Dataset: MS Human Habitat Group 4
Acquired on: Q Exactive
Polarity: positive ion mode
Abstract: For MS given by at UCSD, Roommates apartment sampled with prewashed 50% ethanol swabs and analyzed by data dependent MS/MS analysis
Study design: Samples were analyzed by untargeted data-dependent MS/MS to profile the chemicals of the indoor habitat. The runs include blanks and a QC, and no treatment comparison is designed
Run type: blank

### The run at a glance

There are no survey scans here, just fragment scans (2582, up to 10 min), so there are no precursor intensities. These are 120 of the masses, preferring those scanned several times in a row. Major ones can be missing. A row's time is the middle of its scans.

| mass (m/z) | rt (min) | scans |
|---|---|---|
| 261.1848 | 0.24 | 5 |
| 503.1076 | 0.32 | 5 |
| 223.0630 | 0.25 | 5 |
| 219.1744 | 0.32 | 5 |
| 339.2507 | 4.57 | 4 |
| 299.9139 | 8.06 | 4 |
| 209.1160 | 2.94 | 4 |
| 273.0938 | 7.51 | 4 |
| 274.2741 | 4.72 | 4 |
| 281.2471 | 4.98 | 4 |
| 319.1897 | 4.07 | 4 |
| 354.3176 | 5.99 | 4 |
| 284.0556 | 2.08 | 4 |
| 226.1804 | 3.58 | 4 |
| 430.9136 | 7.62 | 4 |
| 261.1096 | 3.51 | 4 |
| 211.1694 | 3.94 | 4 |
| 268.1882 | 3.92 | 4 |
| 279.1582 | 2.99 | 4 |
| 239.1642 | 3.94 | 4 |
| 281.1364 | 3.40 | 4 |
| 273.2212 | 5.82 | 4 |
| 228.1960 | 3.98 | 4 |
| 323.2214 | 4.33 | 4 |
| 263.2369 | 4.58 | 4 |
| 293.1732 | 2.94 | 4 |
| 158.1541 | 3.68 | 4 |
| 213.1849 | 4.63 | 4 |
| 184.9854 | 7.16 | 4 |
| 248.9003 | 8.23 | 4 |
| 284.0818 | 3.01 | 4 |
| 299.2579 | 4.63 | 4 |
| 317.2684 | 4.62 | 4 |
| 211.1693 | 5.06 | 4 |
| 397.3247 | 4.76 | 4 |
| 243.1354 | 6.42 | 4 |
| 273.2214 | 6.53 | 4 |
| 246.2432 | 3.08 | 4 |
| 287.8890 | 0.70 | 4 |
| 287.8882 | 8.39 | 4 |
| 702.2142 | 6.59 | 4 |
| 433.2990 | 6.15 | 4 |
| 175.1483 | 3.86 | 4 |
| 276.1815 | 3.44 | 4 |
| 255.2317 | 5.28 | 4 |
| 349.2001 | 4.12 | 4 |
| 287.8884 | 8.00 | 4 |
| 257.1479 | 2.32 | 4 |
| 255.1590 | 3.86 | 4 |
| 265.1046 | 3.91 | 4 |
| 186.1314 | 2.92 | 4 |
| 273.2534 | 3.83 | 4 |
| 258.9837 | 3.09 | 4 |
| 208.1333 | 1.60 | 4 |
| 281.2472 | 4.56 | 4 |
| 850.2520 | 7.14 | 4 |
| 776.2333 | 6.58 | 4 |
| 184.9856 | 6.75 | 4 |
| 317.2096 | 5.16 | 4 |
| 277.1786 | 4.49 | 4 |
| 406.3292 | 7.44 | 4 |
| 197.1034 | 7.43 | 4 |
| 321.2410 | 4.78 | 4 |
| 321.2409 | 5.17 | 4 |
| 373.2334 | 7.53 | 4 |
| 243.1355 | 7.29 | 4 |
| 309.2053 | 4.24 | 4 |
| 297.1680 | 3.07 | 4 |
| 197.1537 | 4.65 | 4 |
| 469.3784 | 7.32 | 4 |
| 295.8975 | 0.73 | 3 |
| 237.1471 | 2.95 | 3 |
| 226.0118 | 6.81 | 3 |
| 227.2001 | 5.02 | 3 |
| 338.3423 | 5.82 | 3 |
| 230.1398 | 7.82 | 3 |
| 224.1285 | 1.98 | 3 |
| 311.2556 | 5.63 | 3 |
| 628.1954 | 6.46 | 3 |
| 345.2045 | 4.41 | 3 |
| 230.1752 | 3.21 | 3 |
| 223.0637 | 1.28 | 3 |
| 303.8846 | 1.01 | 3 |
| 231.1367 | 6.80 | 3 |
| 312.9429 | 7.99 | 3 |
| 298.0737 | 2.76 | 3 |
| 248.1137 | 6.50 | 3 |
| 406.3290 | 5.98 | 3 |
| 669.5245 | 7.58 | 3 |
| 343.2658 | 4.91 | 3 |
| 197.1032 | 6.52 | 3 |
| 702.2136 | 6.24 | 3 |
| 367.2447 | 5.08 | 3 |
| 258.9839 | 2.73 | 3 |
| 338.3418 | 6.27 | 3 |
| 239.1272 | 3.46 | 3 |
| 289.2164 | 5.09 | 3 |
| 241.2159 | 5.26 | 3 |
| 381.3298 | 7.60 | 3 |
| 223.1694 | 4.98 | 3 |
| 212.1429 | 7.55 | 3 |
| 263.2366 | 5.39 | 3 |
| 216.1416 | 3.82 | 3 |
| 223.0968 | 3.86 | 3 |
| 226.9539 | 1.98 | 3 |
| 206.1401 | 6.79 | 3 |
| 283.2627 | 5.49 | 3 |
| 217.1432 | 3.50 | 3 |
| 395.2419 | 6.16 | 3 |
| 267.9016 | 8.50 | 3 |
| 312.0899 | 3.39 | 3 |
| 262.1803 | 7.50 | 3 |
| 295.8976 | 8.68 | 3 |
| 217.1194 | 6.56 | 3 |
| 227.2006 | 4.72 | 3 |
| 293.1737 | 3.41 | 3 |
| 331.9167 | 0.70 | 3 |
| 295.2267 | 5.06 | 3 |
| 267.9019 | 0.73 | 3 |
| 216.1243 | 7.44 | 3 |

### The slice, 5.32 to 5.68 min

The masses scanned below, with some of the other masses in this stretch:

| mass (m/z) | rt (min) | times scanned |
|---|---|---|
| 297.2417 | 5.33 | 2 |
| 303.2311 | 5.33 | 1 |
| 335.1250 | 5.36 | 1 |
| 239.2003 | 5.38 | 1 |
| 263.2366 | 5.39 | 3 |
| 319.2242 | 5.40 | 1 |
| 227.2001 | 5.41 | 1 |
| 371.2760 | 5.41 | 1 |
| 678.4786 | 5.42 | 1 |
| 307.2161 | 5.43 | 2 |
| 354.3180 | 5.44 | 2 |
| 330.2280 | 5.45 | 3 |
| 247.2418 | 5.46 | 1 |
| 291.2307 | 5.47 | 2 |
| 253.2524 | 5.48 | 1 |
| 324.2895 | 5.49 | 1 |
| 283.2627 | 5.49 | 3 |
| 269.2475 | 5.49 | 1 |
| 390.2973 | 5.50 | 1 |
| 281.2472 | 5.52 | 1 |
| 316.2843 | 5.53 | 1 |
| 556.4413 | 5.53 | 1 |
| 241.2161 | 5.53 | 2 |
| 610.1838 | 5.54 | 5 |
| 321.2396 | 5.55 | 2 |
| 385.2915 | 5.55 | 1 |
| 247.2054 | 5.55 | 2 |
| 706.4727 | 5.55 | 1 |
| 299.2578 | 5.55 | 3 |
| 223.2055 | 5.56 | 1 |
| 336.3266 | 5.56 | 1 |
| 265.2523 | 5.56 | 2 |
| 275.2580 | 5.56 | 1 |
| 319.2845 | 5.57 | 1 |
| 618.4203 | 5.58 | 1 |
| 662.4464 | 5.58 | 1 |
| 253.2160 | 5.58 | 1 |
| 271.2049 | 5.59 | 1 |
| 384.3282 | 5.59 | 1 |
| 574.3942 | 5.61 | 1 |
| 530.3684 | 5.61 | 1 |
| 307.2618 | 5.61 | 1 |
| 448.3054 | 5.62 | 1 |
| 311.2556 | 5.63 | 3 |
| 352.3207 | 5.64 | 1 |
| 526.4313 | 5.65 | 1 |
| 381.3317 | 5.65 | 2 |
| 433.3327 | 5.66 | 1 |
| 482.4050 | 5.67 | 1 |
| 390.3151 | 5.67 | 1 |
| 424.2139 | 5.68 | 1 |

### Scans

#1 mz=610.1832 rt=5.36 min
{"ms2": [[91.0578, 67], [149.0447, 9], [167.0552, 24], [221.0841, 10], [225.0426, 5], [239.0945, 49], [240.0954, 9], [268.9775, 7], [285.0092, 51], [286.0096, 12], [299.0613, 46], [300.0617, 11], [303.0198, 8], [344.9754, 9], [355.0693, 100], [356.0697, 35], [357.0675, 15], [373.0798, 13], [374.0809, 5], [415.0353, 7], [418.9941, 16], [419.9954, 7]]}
Reads as siloxane background ion. Confidence 0.95.

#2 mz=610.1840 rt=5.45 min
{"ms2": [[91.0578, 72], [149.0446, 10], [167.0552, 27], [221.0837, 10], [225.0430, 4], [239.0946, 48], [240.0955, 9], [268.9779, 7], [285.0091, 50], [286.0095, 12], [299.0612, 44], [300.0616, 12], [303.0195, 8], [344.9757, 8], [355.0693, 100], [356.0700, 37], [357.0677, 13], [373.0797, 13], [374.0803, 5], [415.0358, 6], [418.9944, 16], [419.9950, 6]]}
Reads as siloxane background ion. Confidence 0.95.

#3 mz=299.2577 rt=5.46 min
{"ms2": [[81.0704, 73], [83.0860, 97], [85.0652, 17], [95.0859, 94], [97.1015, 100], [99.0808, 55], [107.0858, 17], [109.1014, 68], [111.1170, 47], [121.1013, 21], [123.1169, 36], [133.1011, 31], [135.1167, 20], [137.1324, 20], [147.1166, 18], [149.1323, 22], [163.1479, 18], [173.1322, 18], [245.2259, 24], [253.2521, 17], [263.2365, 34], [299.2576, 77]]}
Ion formula C18H35O3+; adduct and structure open. Confidence 1.00.
Peak formulas, by exact mass: 81.0704 = C6H9+ | 83.0860 = C6H11+ | 85.0652 = C5H9O+ | 95.0859 = C7H11+ | 97.1015 = C7H13+ | 99.0808 = C6H11O+ | 107.0858 = C8H11+ | 109.1014 = C8H13+ | 111.1170 = C8H15+ | 121.1013 = C9H13+ | 123.1169 = C9H15+ | 133.1011 = C10H13+ | 135.1167 = C10H15+ | 137.1324 = C10H17+ | 147.1166 = C11H15+ | 149.1323 = C11H17+ | 163.1479 = C12H19+ | 245.2259 = C18H29+ | 253.2521 = C17H33O+ | 263.2365 = C18H31O+ | 299.2576 = C18H35O3+ (precursor)

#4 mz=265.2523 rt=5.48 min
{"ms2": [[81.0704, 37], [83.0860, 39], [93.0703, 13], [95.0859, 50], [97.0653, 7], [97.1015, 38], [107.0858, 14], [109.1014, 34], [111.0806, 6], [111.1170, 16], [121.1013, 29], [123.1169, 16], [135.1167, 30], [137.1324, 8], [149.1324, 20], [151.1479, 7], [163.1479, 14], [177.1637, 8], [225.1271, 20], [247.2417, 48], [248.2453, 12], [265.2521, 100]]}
Ion formula C18H33O+; adduct and structure open. Confidence 1.00. Likely class: Fatty Acyls.
Peak formulas, by exact mass: 81.0704 = C6H9+ | 83.0860 = C6H11+ | 93.0703 = C7H9+ | 95.0859 = C7H11+ | 97.0653 = C6H9O+ | 97.1015 = C7H13+ | 107.0858 = C8H11+ | 109.1014 = C8H13+ | 111.0806 = C7H11O+ | 111.1170 = C8H15+ | 121.1013 = C9H13+ | 123.1169 = C9H15+ | 135.1167 = C10H15+ | 137.1324 = C10H17+ | 149.1324 = C11H17+ | 151.1479 = C11H19+ | 163.1479 = C12H19+ | 177.1637 = C13H21+ | 247.2417 = C18H31+ | 265.2521 = C18H33O+ (precursor)

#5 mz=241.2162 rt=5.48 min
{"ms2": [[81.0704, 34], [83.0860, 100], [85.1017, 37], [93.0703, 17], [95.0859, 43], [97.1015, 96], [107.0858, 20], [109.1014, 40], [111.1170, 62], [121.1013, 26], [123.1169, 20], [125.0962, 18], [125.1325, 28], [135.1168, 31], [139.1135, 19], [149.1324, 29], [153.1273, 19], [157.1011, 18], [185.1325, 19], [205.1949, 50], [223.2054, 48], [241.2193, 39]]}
Likely formula C15H28O2 ([M+H]+, ion C15H29O2+). Confidence 0.95.
Peak formulas, by exact mass: 81.0704 = C6H9+ | 83.0860 = C6H11+ | 85.1017 = C6H13+ | 93.0703 = C7H9+ | 95.0859 = C7H11+ | 97.1015 = C7H13+ | 107.0858 = C8H11+ | 109.1014 = C8H13+ | 111.1170 = C8H15+ | 121.1013 = C9H13+ | 123.1169 = C9H15+ | 125.0962 = C8H13O+ | 125.1325 = C9H17+ | 153.1273 = C10H17O+ | 205.1949 = C15H25+ | 223.2054 = C15H27O+ | 241.2193 = C15H29O2+ (precursor)

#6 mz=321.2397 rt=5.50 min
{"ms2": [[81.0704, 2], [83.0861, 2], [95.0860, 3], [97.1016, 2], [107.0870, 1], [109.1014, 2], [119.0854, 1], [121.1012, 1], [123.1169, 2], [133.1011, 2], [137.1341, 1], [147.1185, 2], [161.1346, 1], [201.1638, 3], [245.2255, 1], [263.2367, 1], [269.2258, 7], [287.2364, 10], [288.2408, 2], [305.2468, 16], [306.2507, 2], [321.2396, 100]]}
Tentative composition C18H34NaO3+.

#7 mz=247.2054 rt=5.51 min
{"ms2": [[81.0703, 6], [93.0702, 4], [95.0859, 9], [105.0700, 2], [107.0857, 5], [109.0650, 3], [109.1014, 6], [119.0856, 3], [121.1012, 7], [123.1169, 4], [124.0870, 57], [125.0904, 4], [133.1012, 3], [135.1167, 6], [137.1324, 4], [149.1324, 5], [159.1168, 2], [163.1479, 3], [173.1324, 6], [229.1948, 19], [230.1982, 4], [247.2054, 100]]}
Ion formula C17H27O+; adduct and structure open.

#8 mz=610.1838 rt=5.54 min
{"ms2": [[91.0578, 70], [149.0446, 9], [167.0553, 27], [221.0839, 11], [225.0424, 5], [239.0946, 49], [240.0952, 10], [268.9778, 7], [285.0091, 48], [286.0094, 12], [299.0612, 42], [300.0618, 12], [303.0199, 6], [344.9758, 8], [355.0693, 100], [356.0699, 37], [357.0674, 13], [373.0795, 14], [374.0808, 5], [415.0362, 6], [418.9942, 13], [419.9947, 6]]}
Reads as siloxane background ion. Confidence 0.95.

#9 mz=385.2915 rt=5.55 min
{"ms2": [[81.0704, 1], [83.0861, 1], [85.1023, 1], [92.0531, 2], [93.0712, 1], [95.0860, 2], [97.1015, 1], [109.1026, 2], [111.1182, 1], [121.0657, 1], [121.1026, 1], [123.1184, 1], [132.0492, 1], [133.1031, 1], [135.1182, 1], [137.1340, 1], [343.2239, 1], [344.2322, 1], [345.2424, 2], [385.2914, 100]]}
Ion formula C20H42NaO5+; adduct and structure open. This ion alone may not settle the call.

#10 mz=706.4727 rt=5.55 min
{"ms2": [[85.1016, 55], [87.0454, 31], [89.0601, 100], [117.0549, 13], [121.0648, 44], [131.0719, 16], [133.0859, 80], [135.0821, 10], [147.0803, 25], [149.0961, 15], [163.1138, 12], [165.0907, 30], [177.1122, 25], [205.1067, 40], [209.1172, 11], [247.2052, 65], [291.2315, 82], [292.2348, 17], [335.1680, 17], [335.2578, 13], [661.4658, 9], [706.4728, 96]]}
Likely formula C36H64O12 ([M+NH4]+, ion C36H68NO12+). Confidence 0.92.
Peak formulas, by exact mass: 85.1016 = C6H13+ | 89.0601 = C4H9O2+ | 117.0549 = C5H9O3+ | 121.0648 = C8H9O+ | 133.0859 = C6H13O3+ | 147.0803 = C10H11O+ | 149.0961 = C10H13O+ | 165.0907 = C10H13O2+ | 177.1122 = C8H17O4+ | 205.1067 = C9H17O5+ | 209.1172 = C12H17O3+ | 247.2052 = C17H27O+ | 291.2315 = C19H31O2+ | 335.1680 = C25H21N+• | 335.2578 = C21H35O3+ | 706.4728 = C36H68NO12+ (precursor)
Possible structures for C36H64O12 [M+NH4]+ (probability): CCCCCCCCCc1ccc(OCCOCCOCCOCCOCCOCCOCCOCCOCCOCCC(=O)O)cc1, p=25% | CCCCCCCCCc1ccc(OCCOCCOCCOCCOCCOCCOCCOCCOCCOCC(=O)OC)cc1, p=4% | something else, p=71%

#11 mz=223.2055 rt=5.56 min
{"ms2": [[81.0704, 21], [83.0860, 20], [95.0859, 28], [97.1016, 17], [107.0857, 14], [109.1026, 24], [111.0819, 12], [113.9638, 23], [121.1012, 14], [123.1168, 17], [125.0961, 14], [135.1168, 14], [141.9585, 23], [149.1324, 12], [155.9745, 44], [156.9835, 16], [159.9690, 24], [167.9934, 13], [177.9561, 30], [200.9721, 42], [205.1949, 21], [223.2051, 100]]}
Elutes with scan 5, and the two masses fit one molecule, C15H28O2, as [M+H]+ there and [M+H-H2O]+ here. So this ion is probably C15H27O+.

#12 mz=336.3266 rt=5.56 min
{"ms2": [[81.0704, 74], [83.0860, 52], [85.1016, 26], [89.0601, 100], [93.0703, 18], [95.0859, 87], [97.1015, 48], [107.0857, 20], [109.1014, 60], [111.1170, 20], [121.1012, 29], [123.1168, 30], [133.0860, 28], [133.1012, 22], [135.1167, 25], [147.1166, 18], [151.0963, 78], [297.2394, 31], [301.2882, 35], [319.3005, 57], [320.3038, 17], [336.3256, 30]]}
Tentative composition C22H42NO+. Confidence 0.87.
Peak formulas, by exact mass: 81.0704 = C6H9+ | 83.0860 = C6H11+ | 85.1016 = C6H13+ | 93.0703 = C7H9+ | 95.0859 = C7H11+ | 97.1015 = C7H13+ | 107.0857 = C8H11+ | 109.1014 = C8H13+ | 111.1170 = C8H15+ | 121.1012 = C9H13+ | 123.1168 = C9H15+ | 133.1012 = C10H13+ | 135.1167 = C10H15+ | 147.1166 = C11H15+ | 301.2882 = C22H37+ | 319.3005 = C22H39O+ | 336.3256 = C22H42NO+ (precursor)

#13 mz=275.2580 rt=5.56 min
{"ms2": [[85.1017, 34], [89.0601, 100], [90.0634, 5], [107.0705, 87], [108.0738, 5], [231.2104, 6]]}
[M+H]+ of C16H34O3; probably 2-(2-dodecoxyethoxy)ethanol, CCCCCCCCCCCCOCCOCCO or a near isomer. Confidence 0.74. Likely class: Organooxygen compounds.
Peak formulas, by exact mass: 85.1017 = C6H13+ | 107.0705 = C4H11O3+

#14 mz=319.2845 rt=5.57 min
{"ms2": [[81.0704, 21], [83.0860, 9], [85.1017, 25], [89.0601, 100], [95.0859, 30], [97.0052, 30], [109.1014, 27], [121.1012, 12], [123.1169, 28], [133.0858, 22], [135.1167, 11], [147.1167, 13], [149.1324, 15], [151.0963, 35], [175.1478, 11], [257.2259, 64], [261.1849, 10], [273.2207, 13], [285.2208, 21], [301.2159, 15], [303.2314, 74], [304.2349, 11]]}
[M+H]+ of C18H38O4; a weak lead is Triethylene Glycol Monododecyl Ether, CCCCCCCCCCCCOCCOCCOCCO or something close to it. Confidence 0.53. Likely class: Organooxygen compounds. A better scan would help confirm this.
Peak formulas, by exact mass: 81.0704 = C6H9+ | 83.0860 = C6H11+ | 85.1017 = C6H13+ | 95.0859 = C7H11+ | 109.1014 = C8H13+ | 121.1012 = C9H13+ | 123.1169 = C9H15+ | 135.1167 = C10H15+ | 147.1167 = C11H15+ | 149.1324 = C11H17+ | 151.0963 = C6H15O4+ | 175.1478 = C13H19+

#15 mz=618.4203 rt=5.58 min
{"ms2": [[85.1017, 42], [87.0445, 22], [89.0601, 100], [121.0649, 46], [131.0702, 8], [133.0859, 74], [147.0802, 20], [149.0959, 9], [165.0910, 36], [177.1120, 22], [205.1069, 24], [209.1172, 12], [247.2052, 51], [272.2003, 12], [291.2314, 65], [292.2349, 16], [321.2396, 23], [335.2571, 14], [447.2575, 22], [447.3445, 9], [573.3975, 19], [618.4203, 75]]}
Likely formula C32H56O10 ([M+NH4]+, ion C32H60NO10+). Confidence 0.98.
Peak formulas, by exact mass: 85.1017 = C6H13+ | 87.0445 = C4H7O2+ | 89.0601 = C4H9O2+ | 121.0649 = C8H9O+ | 131.0702 = C6H11O3+ | 133.0859 = C6H13O3+ | 147.0802 = C10H11O+ | 149.0959 = C10H13O+ | 165.0910 = C10H13O2+ | 177.1120 = C8H17O4+ | 205.1069 = C9H17O5+ | 209.1172 = C12H17O3+ | 247.2052 = C17H27O+ | 272.2003 = C18H26NO+ | 291.2314 = C19H31O2+ | 335.2571 = C21H35O3+ | 447.2575 = C22H39O9+ | 618.4203 = C32H60NO10+ (precursor)

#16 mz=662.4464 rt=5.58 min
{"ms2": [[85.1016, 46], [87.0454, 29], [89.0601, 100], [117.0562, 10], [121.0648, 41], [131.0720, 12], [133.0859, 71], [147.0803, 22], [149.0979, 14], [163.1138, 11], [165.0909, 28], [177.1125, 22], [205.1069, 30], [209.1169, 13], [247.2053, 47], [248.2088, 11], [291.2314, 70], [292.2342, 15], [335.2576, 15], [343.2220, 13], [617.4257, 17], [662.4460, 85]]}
Tentatively CCCCCCCCCc1ccc(OCCOCCOCCOCCOCCOCCOCCOCCOCCC(=O)O)cc1 (C34H60O11, [M+NH4]+). Confidence 0.56.
Peak formulas, by exact mass: 85.1016 = C6H13+ | 89.0601 = C4H9O2+ | 121.0648 = C8H9O+ | 133.0859 = C6H13O3+ | 147.0803 = C10H11O+ | 165.0909 = C10H13O2+ | 177.1125 = C8H17O4+ | 205.1069 = C9H17O5+ | 209.1169 = C12H17O3+ | 247.2053 = C17H27O+ | 291.2314 = C19H31O2+ | 335.2576 = C21H35O3+ | 617.4257 = C33H61O10+ | 662.4460 = C34H64NO11+ (precursor)
Possible structures for C34H60O11 [M+NH4]+ (probability): CCCCCCCCCc1ccc(OCCOCCOCCOCCOCCOCCOCCOCCOCCC(=O)O)cc1, p=56% | CCCCCCCCCc1ccc(OCCOCCOCCOCCOCCOCCOCCOCCOCC(=O)OC)cc1, p=5% | CCCCCCCCc1ccc(OCCOCCOCCOCCOCCOCCOCCOCCOCCOCC=O)cc1, p=3% | something else, p=36%

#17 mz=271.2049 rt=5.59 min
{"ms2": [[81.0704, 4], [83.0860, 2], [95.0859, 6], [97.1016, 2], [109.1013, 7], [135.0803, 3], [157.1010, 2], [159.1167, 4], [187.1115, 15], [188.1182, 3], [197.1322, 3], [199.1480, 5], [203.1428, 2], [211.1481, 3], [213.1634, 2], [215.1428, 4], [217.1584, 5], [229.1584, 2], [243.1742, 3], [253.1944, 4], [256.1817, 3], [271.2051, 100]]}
Tentative composition C19H27O+. Confidence 0.64.
Peak formulas, by exact mass: 81.0704 = C6H9+ | 83.0860 = C6H11+ | 95.0859 = C7H11+ | 97.1016 = C7H13+ | 109.1013 = C8H13+ | 135.0803 = C9H11O+ | 157.1010 = C12H13+ | 159.1167 = C12H15+ | 187.1115 = C13H15O+ | 197.1322 = C15H17+ | 199.1480 = C15H19+ | 203.1428 = C14H19O+ | 211.1481 = C16H19+ | 213.1634 = C16H21+ | 215.1428 = C15H19O+ | 217.1584 = C15H21O+ | 229.1584 = C16H21O+ | 243.1742 = C17H23O+ | 253.1944 = C19H25+ | 256.1817 = C18H24O+• | 271.2051 = C19H27O+ (precursor)

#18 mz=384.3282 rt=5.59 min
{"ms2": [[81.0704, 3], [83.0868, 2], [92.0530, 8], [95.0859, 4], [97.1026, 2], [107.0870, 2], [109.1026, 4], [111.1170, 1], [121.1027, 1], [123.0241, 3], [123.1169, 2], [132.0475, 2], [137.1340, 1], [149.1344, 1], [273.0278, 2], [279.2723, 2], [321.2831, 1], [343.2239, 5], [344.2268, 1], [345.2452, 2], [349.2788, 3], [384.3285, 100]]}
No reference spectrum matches. No formula scored well. Low-mass fragments fit 123.1169 C9H15+, 111.1170 C8H15+, 95.0859 C7H11+, 81.0704 C6H9+.

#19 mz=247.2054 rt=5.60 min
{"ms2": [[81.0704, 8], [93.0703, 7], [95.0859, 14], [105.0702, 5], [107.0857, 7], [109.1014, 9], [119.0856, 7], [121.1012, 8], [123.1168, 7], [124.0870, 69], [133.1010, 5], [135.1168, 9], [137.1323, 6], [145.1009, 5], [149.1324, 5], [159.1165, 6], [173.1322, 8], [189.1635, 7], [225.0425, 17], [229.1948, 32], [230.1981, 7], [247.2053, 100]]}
Ion formula C17H27O+; adduct and structure open. Possibly formed in the source. Confidence 1.00.
Peak formulas, by exact mass: 81.0704 = C6H9+ | 93.0703 = C7H9+ | 95.0859 = C7H11+ | 105.0702 = C8H9+ | 107.0857 = C8H11+ | 109.1014 = C8H13+ | 119.0856 = C9H11+ | 121.1012 = C9H13+ | 123.1168 = C9H15+ | 133.1010 = C10H13+ | 135.1168 = C10H15+ | 137.1323 = C10H17+ | 145.1009 = C11H13+ | 149.1324 = C11H17+ | 159.1165 = C12H15+ | 173.1322 = C13H17+ | 189.1635 = C14H21+ | 229.1948 = C17H25+ | 247.2053 = C17H27O+ (precursor)

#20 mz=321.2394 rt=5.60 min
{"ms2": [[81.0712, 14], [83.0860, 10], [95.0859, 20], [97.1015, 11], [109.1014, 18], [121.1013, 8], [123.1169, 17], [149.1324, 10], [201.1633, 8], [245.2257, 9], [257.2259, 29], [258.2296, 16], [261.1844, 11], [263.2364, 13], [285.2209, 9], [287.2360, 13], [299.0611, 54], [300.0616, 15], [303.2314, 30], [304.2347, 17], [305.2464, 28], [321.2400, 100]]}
Tentative composition C18H34NaO3+. A better scan would help confirm this.

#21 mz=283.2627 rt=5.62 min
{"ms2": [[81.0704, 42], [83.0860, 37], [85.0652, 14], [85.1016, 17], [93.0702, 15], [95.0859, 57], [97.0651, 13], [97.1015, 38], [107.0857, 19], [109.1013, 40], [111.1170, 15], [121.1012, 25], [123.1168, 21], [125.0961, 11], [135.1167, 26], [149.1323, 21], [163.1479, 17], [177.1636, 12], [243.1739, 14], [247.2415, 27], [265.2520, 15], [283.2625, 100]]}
Level 3: C18H34O2 | [M+H]+ | FA 18:1 or isomer. (fatty acid).
Peak formulas, by exact mass: 81.0704 = C6H9+ | 83.0860 = C6H11+ | 85.0652 = C5H9O+ | 85.1016 = C6H13+ | 93.0702 = C7H9+ | 95.0859 = C7H11+ | 97.0651 = C6H9O+ | 97.1015 = C7H13+ | 107.0857 = C8H11+ | 109.1013 = C8H13+ | 111.1170 = C8H15+ | 121.1012 = C9H13+ | 123.1168 = C9H15+ | 125.0961 = C8H13O+ | 135.1167 = C10H15+ | 149.1323 = C11H17+ | 247.2415 = C18H31+ | 265.2520 = C18H33O+ | 283.2625 = C18H35O2+ (precursor)

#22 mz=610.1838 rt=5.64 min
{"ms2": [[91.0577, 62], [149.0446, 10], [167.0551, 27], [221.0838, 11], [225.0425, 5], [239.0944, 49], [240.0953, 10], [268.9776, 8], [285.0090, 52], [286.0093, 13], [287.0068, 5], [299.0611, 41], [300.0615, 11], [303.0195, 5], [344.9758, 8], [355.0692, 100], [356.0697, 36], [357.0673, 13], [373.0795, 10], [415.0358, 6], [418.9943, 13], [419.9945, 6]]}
Reads as siloxane background ion. Confidence 0.95.

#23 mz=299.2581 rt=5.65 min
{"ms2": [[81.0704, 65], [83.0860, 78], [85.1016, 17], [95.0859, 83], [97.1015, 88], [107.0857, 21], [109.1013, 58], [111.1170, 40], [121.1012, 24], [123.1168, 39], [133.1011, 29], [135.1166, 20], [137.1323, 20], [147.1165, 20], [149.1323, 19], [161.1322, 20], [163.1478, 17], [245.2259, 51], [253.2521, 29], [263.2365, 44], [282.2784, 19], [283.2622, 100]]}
Ion formula C18H35O3+; adduct and structure open. Confidence 1.00.
Peak formulas, by exact mass: 81.0704 = C6H9+ | 83.0860 = C6H11+ | 85.1016 = C6H13+ | 95.0859 = C7H11+ | 97.1015 = C7H13+ | 107.0857 = C8H11+ | 109.1013 = C8H13+ | 111.1170 = C8H15+ | 121.1012 = C9H13+ | 123.1168 = C9H15+ | 133.1011 = C10H13+ | 135.1166 = C10H15+ | 137.1323 = C10H17+ | 147.1165 = C11H15+ | 149.1323 = C11H17+ | 161.1322 = C12H17+ | 163.1478 = C12H19+ | 245.2259 = C18H29+ | 253.2521 = C17H33O+ | 263.2365 = C18H31O+

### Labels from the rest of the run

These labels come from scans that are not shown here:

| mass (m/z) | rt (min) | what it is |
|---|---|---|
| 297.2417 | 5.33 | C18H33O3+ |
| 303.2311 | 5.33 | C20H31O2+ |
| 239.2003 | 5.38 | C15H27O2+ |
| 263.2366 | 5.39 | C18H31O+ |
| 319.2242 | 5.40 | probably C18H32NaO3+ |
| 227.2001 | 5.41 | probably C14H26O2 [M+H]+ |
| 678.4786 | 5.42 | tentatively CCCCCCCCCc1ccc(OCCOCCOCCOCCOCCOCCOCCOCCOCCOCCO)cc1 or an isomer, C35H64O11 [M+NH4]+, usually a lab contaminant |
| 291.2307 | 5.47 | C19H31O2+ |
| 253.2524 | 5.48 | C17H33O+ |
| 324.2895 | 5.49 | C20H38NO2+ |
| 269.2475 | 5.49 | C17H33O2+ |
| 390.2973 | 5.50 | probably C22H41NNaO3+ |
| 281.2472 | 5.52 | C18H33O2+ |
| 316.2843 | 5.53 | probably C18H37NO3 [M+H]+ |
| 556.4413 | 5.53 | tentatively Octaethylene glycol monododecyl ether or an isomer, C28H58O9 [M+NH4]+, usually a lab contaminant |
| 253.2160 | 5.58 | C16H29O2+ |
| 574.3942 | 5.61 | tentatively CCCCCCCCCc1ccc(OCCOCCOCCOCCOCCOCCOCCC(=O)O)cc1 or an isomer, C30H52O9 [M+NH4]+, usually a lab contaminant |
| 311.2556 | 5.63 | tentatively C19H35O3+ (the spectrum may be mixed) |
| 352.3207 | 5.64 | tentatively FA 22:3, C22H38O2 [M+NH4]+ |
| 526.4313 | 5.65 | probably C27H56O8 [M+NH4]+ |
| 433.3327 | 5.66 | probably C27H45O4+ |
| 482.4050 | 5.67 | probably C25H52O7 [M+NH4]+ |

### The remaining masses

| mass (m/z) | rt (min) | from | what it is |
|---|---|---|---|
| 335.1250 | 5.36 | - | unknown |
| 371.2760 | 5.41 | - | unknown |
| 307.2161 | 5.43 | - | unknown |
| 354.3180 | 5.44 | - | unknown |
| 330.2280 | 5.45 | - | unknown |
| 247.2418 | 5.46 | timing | probably [M+H-2H2O]+ of the molecule that gives 283.2627 (tentatively FA 18:1 or an isomer) |
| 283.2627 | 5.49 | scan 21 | tentatively FA 18:1 or an isomer, C18H34O2 [M+H]+ |
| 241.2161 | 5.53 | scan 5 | probably C15H28O2 [M+H]+ |
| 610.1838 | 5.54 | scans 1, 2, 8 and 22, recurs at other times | probably a siloxane background ion (perhaps background, or a peak's tail) |
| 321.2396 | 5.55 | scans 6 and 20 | tentatively C18H34NaO3+ |
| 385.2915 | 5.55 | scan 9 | probably C20H42NaO5+ |
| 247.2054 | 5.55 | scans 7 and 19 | probably C17H27O+ |
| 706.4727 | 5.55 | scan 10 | probably C36H64O12 [M+NH4]+, in a PEG-type series, so probably a contaminant |
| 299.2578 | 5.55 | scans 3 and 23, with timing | probably [M+H-NH3]+ of the molecule that gives 316.2843 (C18H37NO3) |
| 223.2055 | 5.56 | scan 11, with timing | probably [M+H-H2O]+ of the molecule that gives 241.2161 (C15H28O2) |
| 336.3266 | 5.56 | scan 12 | tentatively C22H42NO+ |
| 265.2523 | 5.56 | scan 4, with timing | probably [M+H-H2O]+ of the molecule that gives 283.2627 (tentatively FA 18:1 or an isomer) |
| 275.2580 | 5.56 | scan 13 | likely 2-(2-dodecoxyethoxy)ethanol or an isomer, C16H34O3 [M+H]+, usually a lab contaminant |
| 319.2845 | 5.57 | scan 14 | tentatively Triethylene Glycol Monododecyl Ether or an isomer, C18H38O4 [M+H]+, usually a lab contaminant |
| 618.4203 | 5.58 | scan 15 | probably C32H56O10 [M+NH4]+, in a PEG-type series, so probably a contaminant |
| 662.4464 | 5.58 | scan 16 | tentatively CCCCCCCCCc1ccc(OCCOCCOCCOCCOCCOCCOCCOCCOCCC(=O)O)cc1, C34H60O11 [M+NH4]+, usually a lab contaminant |
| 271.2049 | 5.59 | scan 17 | tentatively C19H27O+ |
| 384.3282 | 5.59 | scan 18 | unknown |
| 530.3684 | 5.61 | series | probably an ethoxylated polymer, one of a series 44.026 Da apart in neutral mass |
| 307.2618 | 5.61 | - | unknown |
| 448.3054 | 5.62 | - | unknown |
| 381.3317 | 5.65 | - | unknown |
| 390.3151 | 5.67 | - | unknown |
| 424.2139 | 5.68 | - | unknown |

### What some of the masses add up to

- At 5.49 min, 3 masses probably come from one molecule, tentatively FA 18:1 or an isomer (C18H34O2): 283.2627 [M+H]+, 265.2523 [M+H-H2O]+ and 247.2418 [M+H-2H2O]+.
- At 5.53 min, 2 masses probably come from one molecule, C18H37NO3: 316.2843 [M+H]+ and 299.2578 [M+H-NH3]+.
- At 5.53 min, 2 masses probably come from one molecule, C15H28O2: 241.2161 [M+H]+ and 223.2055 [M+H-H2O]+.